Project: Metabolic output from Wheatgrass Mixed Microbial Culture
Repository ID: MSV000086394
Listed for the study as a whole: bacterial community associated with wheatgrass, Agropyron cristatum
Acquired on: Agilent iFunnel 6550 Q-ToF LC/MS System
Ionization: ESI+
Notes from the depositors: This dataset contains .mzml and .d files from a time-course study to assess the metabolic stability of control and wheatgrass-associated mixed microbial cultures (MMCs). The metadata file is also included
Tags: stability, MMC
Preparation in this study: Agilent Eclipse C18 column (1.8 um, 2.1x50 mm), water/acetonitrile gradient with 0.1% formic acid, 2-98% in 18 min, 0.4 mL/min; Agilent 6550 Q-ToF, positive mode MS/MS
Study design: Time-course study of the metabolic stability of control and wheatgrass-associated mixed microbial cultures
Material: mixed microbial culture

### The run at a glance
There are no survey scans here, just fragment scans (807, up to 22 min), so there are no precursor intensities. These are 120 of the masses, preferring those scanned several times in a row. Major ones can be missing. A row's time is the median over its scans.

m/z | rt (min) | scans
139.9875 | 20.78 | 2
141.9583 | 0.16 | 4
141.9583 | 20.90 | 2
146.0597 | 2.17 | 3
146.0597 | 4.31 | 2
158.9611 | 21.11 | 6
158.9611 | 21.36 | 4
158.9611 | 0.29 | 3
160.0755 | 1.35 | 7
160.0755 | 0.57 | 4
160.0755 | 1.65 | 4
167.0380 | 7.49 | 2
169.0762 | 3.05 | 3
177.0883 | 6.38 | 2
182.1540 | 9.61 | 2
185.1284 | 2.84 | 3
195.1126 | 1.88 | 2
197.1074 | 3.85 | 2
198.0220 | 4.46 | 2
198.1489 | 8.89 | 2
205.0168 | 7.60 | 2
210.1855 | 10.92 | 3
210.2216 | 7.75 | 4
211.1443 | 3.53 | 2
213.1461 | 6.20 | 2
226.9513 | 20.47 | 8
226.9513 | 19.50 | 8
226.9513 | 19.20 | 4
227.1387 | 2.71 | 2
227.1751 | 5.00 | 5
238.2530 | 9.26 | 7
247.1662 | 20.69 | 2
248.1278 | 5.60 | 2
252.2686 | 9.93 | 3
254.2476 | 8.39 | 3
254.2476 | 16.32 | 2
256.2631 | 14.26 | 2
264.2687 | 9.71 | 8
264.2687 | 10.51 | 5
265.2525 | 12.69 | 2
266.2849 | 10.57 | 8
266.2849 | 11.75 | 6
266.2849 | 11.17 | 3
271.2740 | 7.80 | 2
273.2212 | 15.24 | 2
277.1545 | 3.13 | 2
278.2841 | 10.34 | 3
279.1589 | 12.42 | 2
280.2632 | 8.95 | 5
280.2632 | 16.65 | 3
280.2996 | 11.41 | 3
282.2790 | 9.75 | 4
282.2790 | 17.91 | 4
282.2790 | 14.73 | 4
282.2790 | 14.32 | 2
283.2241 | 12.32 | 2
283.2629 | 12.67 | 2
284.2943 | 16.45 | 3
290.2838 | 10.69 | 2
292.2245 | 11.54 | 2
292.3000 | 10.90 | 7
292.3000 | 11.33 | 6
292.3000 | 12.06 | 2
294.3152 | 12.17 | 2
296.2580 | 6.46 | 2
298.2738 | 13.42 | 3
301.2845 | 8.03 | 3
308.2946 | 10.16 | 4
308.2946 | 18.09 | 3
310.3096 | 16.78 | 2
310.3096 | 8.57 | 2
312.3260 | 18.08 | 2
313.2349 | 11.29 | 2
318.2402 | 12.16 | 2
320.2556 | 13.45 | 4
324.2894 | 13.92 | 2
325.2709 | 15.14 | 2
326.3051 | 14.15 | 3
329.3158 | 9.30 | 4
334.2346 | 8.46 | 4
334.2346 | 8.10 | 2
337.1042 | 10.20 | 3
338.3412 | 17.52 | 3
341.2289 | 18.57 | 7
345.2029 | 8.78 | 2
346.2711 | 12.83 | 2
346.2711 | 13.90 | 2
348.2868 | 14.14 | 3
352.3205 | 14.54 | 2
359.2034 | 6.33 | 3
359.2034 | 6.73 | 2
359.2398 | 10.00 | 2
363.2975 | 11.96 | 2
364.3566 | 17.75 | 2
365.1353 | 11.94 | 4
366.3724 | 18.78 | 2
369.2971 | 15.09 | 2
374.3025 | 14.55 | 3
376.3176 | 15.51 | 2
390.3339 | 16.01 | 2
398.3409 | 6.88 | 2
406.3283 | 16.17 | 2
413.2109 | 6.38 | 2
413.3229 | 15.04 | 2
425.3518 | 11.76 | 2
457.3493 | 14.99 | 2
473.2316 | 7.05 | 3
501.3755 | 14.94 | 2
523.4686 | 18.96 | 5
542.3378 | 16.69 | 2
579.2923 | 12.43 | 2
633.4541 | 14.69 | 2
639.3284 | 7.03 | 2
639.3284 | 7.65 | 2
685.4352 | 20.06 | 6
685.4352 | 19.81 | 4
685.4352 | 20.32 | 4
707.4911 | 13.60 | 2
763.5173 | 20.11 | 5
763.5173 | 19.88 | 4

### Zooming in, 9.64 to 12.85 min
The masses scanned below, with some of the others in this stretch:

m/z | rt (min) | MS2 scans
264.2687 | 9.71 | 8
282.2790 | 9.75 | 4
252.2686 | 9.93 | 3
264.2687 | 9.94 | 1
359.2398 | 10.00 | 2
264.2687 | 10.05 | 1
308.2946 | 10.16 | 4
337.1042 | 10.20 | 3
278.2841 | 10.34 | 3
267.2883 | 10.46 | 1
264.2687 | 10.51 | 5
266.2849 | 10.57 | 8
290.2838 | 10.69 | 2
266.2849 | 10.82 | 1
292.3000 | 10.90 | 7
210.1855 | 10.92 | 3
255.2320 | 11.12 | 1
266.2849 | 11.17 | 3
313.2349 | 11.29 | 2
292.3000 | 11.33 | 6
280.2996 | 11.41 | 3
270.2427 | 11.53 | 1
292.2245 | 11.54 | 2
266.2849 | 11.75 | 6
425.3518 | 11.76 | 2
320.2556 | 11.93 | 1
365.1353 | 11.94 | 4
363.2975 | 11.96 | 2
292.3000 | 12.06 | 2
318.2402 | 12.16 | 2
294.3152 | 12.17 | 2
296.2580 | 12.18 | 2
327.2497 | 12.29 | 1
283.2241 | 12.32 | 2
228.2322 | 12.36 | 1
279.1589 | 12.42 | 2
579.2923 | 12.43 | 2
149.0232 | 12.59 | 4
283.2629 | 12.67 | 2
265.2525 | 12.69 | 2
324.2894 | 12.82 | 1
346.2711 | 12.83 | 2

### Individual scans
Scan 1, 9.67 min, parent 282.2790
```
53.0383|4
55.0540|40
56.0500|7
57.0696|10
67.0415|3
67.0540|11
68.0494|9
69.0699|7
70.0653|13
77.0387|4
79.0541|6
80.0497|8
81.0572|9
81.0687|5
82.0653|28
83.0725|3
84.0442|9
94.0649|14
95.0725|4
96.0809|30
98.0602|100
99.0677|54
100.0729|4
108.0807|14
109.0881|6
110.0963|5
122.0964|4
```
Ion C18H36NO+, likely [M+H]+ of C18H35NO; structure open. Estimated probability 0.93.
Peaks: 110.0963 C7H12N+; 108.0807 C7H10N+; 98.0602 C5H8NO+; 96.0809 C6H10N+; 94.0649 C6H8N+; 84.0442 C4H6NO+; 82.0653 C5H8N+; 80.0497 C5H6N+; 79.0541 C6H7+; 70.0653 C4H8N+; 69.0699 C5H9+; 68.0494 C4H6N+; 67.0540 C5H7+; 57.0696 C4H9+; 56.0500 C3H6N+; 55.0540 C4H7+; 53.0383 C4H5+

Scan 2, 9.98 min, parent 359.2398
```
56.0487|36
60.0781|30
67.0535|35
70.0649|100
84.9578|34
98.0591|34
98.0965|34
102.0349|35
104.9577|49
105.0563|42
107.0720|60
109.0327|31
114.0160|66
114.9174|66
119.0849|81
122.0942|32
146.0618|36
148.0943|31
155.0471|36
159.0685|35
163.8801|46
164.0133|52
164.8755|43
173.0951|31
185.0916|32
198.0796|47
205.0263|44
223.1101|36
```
Low-mass fragments fit 119.0849 C9H11+, 98.0965 C6H12N+, 70.0649 C4H8N+, 67.0535 C5H7+, 56.0487 C3H6N+. Often a marker: 70.0649 (proline immonium); isomers are possible. No formula scored well. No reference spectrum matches.

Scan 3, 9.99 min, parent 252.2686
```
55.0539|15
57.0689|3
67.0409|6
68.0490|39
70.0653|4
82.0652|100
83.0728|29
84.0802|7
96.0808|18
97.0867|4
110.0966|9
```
Ion C17H34N+, likely [M+H]+ of C17H33N; structure open. Estimated probability 0.93.
Peaks: 110.0966 C7H12N+; 96.0808 C6H10N+; 84.0802 C5H10N+; 82.0652 C5H8N+; 70.0653 C4H8N+; 68.0490 C4H6N+; 55.0539 C4H7+
Candidates for C17H33N [M+H]+, with the chance of each: 0.12 CCCCCCCCCCCCC1CCN=C1C (in silico); 0.03 6-dodecyl-2,3,4,5-tetrahydropyridine, CCCCCCCCCCCCC1=NCCCC1; 0.85 not listed

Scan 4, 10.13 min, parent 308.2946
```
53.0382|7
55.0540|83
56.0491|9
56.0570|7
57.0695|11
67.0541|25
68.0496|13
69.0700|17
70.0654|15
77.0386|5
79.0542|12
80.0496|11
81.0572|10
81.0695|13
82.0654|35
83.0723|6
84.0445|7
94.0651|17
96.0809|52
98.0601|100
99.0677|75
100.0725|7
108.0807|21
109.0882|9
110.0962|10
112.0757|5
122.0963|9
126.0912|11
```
Ion C20H38NO+, likely [M+H]+ of C20H37NO; structure open. Estimated probability 0.81.
Peaks: 126.0912 C7H12NO+; 122.0963 C8H12N+; 112.0757 C6H10NO+; 110.0962 C7H12N+; 108.0807 C7H10N+; 98.0601 C5H8NO+; 96.0809 C6H10N+; 94.0651 C6H8N+; 84.0445 C4H6NO+; 82.0654 C5H8N+; 81.0695 C6H9+; 80.0496 C5H6N+; 79.0542 C6H7+; 77.0386 C6H5+; 70.0654 C4H8N+; 69.0700 C5H9+; 68.0496 C4H6N+; 67.0541 C5H7+; 57.0695 C4H9+; 56.0491 C3H6N+; 55.0540 C4H7+; 53.0382 C4H5+

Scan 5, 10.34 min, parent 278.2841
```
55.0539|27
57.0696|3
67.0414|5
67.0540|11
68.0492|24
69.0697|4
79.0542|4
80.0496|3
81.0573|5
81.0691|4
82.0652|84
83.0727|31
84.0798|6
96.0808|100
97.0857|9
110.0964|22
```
Ion C19H36N+, likely [M+H]+ of C19H35N; structure open. Estimated probability 0.97. Likely class: Pyrrolines.
Peaks: 110.0964 C7H12N+; 96.0808 C6H10N+; 84.0798 C5H10N+; 82.0652 C5H8N+; 81.0691 C6H9+; 79.0542 C6H7+; 68.0492 C4H6N+; 67.0540 C5H7+; 55.0539 C4H7+
Candidates for C19H35N [M+H]+, with the chance of each: 0.16 CCCCCCC=CCCCCCCC1CCN=C1C (in silico); 0.84 not listed

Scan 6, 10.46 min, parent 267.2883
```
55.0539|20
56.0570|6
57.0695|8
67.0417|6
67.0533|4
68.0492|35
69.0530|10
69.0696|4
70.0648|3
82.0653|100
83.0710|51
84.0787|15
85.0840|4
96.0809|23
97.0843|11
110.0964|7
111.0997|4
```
Tentative composition C18H36N+. The selected precursor is its M+1 isotope peak. Estimated probability 0.65.

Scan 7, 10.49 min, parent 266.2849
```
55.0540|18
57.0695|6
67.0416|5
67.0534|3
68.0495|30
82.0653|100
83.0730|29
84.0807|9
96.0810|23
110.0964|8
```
[M+H]+ of C18H35N; a weak lead is 5-methyl-4-tridecyl-3,4-dihydro-2H-pyrrole, CCCCCCCCCCCCCC1CCN=C1C or something close to it. Estimated probability 0.58.
Peaks: 110.0964 C7H12N+; 96.0810 C6H10N+; 84.0807 C5H10N+; 82.0653 C5H8N+; 68.0495 C4H6N+; 57.0695 C4H9+; 55.0540 C4H7+

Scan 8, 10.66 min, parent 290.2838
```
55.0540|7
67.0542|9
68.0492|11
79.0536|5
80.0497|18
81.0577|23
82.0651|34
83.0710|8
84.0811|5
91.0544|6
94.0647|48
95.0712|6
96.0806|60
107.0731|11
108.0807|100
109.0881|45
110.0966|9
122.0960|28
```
Ion formula C20H36N+; adduct and structure open. Estimated probability 0.99.
Peaks: 122.0960 C8H12N+; 110.0966 C7H12N+; 108.0807 C7H10N+; 107.0731 C7H9N+•; 96.0806 C6H10N+; 94.0647 C6H8N+; 91.0544 C7H7+; 84.0811 C5H10N+; 82.0651 C5H8N+; 80.0497 C5H6N+; 79.0536 C6H7+; 68.0492 C4H6N+; 67.0542 C5H7+; 55.0540 C4H7+

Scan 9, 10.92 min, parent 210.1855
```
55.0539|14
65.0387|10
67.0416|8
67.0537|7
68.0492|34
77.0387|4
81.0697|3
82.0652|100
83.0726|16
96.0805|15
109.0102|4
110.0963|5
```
Tentative composition C13H24NO+. Estimated probability 0.65.
Peaks: 110.0963 C7H12N+; 96.0805 C6H10N+; 82.0652 C5H8N+; 68.0492 C4H6N+; 67.0537 C5H7+; 65.0387 C5H5+; 55.0539 C4H7+

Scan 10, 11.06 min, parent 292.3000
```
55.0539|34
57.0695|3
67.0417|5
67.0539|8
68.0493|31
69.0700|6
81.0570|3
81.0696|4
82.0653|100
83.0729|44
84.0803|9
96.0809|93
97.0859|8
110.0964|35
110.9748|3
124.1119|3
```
Ion C20H38N+, likely [M+H]+ of C20H37N; structure open. Estimated probability 0.95.
Peaks: 110.0964 C7H12N+; 96.0809 C6H10N+; 84.0803 C5H10N+; 82.0653 C5H8N+; 69.0700 C5H9+; 68.0493 C4H6N+; 67.0539 C5H7+; 55.0539 C4H7+
Candidates for C20H37N [M+H]+, with the chance of each: 0.10 CCCCCCC=CCCCCCCCC1CCN=C1C (in silico); 0.90 not listed

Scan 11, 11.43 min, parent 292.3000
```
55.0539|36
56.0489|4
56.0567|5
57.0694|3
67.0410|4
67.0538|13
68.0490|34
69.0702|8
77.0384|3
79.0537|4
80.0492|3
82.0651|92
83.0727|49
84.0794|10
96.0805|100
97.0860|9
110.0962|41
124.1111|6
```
Ion C20H38N+, likely [M+H]+ of C20H37N; structure open. Estimated probability 0.95.
Peaks: 124.1111 C8H14N+; 110.0962 C7H12N+; 96.0805 C6H10N+; 82.0651 C5H8N+; 79.0537 C6H7+; 69.0702 C5H9+; 68.0490 C4H6N+; 67.0538 C5H7+; 55.0539 C4H7+
Candidates for C20H37N [M+H]+, with the chance of each: 0.10 CCCCCCC=CCCCCCCCC1CCN=C1C (in silico); 0.90 not listed

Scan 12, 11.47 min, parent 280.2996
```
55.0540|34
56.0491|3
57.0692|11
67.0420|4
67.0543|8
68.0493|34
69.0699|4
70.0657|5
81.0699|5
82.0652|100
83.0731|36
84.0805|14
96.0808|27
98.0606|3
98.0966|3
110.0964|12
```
Ion C19H38N+, likely [M+H]+ of C19H37N; structure open. Estimated probability 0.76.
Peaks: 110.0964 C7H12N+; 96.0808 C6H10N+; 84.0805 C5H10N+; 82.0652 C5H8N+; 81.0699 C6H9+; 70.0657 C4H8N+; 69.0699 C5H9+; 68.0493 C4H6N+; 67.0543 C5H7+; 57.0692 C4H9+; 55.0540 C4H7+
Candidates for C19H37N [M+H]+, with the chance of each: 0.11 CCCCCCCCCCCCCCC1CCN=C1C (in silico); 0.06 6-tetradecyl-2,3,4,5-tetrahydropyridine, CCCCCCCCCCCCCCC1=NCCCC1; 0.83 not listed

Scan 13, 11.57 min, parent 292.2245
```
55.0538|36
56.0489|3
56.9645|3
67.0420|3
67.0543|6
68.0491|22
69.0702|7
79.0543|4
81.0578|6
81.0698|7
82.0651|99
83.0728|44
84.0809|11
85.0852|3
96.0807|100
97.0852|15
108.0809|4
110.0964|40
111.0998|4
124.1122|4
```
Ion formula C16H31NNaO2+; adduct and structure open. Another ion of the same compound would help confirm this. Estimated probability 0.93.
Peaks: 110.0964 C7H12N+; 96.0807 C6H10N+; 84.0809 C5H10N+; 82.0651 C5H8N+; 81.0698 C6H9+; 69.0702 C5H9+; 68.0491 C4H6N+; 67.0543 C5H7+; 55.0538 C4H7+

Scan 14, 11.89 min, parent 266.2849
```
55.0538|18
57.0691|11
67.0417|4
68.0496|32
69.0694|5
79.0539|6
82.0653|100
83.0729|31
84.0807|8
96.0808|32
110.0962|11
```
[M+H]+ of C18H35N; a weak lead is 5-methyl-4-tridecyl-3,4-dihydro-2H-pyrrole, CCCCCCCCCCCCCC1CCN=C1C or something close to it. Estimated probability 0.58.
Peaks: 110.0962 C7H12N+; 96.0808 C6H10N+; 84.0807 C5H10N+; 82.0653 C5H8N+; 79.0539 C6H7+; 69.0694 C5H9+; 68.0496 C4H6N+; 57.0691 C4H9+; 55.0538 C4H7+

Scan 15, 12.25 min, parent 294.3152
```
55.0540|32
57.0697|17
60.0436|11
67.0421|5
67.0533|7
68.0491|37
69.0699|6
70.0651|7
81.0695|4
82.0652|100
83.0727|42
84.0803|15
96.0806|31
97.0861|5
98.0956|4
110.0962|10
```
Ion C20H40N+, likely [M+H]+ of C20H39N; structure open. Estimated probability 0.90.
Peaks: 110.0962 C7H12N+; 96.0806 C6H10N+; 84.0803 C5H10N+; 82.0652 C5H8N+; 70.0651 C4H8N+; 69.0699 C5H9+; 68.0491 C4H6N+; 67.0533 C5H7+; 57.0697 C4H9+; 55.0540 C4H7+
Candidates for C20H39N [M+H]+, with the chance of each: 0.13 CCCCCCCCCCCCCCCC1CCN=C1C (in silico); 0.06 6-pentadecyl-2,3,4,5-tetrahydropyridine, CCCCCCCCCCCCCCCC1=NCCCC1; 0.81 not listed

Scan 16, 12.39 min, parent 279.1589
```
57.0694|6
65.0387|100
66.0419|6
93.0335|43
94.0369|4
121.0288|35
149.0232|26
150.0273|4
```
Ion C16H23O4+, likely [M+H]+ of C16H22O4; structure open. Estimated probability 0.99. Likely class: Benzene and substituted derivatives.
Peaks: 149.0232 C8H5O3+; 121.0288 C7H5O2+; 93.0335 C6H5O+; 65.0387 C5H5+; 57.0694 C4H9+

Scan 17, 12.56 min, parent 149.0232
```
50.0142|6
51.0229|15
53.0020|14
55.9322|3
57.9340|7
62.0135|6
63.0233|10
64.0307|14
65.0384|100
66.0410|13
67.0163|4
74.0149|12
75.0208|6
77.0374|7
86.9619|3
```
Ion formula C8H5O3+; adduct and structure open. Estimated probability 1.00.
Peaks: 65.0384 C5H5+; 64.0307 C5H4+•; 63.0233 C5H3+; 53.0020 C3HO+; 51.0229 C4H3+

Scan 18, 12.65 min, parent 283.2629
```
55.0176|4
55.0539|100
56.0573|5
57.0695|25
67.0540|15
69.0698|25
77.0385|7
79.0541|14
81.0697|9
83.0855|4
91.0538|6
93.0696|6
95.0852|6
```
Ion formula C18H35O2+; adduct and structure open. Estimated probability 1.00. Likely class: Fatty Acyls.
Peaks: 95.0852 C7H11+; 93.0696 C7H9+; 91.0538 C7H7+; 81.0697 C6H9+; 79.0541 C6H7+; 77.0385 C6H5+; 69.0698 C5H9+; 67.0540 C5H7+; 57.0695 C4H9+; 55.0539 C4H7+; 55.0176 C3H3O+

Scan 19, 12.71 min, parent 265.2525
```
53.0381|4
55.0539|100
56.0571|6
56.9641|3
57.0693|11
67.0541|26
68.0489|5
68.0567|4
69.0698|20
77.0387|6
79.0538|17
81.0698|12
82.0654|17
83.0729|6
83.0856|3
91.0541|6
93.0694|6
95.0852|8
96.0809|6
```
Ion formula C18H33O+; adduct and structure open. Estimated probability 1.00.
Peaks: 95.0852 C7H11+; 93.0694 C7H9+; 91.0541 C7H7+; 81.0698 C6H9+; 79.0538 C6H7+; 77.0387 C6H5+; 69.0698 C5H9+; 67.0541 C5H7+; 57.0693 C4H9+; 55.0539 C4H7+; 53.0381 C4H5+

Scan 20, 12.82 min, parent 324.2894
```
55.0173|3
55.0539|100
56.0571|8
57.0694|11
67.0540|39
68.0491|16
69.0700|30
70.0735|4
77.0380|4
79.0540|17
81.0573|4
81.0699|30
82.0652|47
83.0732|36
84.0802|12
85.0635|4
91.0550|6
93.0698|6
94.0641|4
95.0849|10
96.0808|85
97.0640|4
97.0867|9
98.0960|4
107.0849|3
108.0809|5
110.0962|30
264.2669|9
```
Ion formula C20H38NO2+; adduct and structure open. Estimated probability 1.00.
Peaks: 264.2669 C18H34N+; 110.0962 C7H12N+; 108.0809 C7H10N+; 96.0808 C6H10N+; 95.0849 C7H11+; 93.0698 C7H9+; 91.0550 C7H7+; 84.0802 C5H10N+; 82.0652 C5H8N+; 81.0699 C6H9+; 79.0540 C6H7+; 77.0380 C6H5+; 69.0700 C5H9+; 68.0491 C4H6N+; 67.0540 C5H7+; 57.0694 C4H9+; 55.0539 C4H7+

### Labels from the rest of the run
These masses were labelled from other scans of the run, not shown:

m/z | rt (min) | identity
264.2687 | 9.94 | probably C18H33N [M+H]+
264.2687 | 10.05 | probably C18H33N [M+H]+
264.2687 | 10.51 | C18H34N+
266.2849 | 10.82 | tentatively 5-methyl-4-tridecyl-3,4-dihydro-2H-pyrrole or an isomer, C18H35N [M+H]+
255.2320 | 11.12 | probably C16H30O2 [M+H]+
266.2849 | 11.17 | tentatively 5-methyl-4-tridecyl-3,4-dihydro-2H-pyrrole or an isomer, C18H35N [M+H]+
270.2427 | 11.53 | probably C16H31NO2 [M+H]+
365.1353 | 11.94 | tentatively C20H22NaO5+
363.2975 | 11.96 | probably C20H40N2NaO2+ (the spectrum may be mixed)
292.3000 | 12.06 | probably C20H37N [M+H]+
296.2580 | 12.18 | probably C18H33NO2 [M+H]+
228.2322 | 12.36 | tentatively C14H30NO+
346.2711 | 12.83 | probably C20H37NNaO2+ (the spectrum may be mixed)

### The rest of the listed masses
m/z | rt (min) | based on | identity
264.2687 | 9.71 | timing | probably [M+H-H2O]+ of the molecule that gives 282.2790 (C18H35NO)
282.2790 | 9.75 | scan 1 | probably C18H35NO [M+H]+
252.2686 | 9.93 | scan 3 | probably C17H33N [M+H]+
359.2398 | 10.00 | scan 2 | unknown
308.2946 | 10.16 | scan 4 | probably C20H37NO [M+H]+
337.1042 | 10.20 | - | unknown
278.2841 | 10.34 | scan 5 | probably C19H35N [M+H]+
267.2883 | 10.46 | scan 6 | perhaps an isotope peak of C18H36N+
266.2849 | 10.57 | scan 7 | tentatively 5-methyl-4-tridecyl-3,4-dihydro-2H-pyrrole or an isomer, C18H35N [M+H]+
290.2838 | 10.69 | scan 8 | C20H36N+
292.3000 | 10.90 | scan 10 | probably C20H37N [M+H]+
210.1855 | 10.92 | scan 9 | tentatively C13H24NO+
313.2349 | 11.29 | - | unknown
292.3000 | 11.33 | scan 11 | probably C20H37N [M+H]+
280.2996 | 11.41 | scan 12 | probably C19H37N [M+H]+
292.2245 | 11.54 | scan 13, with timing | probably [M+Na]+ of the molecule that gives 270.2427 (C16H31NO2)
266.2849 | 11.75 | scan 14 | tentatively 5-methyl-4-tridecyl-3,4-dihydro-2H-pyrrole or an isomer, C18H35N [M+H]+
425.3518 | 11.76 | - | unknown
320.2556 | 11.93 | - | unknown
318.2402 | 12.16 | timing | probably [M+Na]+ of the molecule that gives 296.2580 (C18H33NO2)
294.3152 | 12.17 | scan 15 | probably C20H39N [M+H]+
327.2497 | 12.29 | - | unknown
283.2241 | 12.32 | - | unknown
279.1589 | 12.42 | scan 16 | probably C16H22O4 [M+H]+
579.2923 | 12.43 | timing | probably [2M+Na]+ of the molecule that gives 279.1589 (C16H22O4)
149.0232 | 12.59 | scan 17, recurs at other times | C8H5O3+ (perhaps background, or a peak's tail)
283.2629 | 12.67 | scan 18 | C18H35O2+
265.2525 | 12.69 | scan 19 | C18H33O+
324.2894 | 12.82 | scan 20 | C20H38NO2+

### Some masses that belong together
- At 9.75 min, 2 masses probably come from one molecule, C18H35NO: 282.2790 [M+H]+ and 264.2687 [M+H-H2O]+.
- At 11.53 min, 2 masses probably come from one molecule, C16H31NO2: 270.2427 [M+H]+ and 292.2245 [M+Na]+.
- At 12.18 min, 2 masses probably come from one molecule, C18H33NO2: 296.2580 [M+H]+ and 318.2402 [M+Na]+.
- At 12.42 min, 2 masses probably come from one molecule, C16H22O4: 279.1589 [M+H]+ and 579.2923 [2M+Na]+.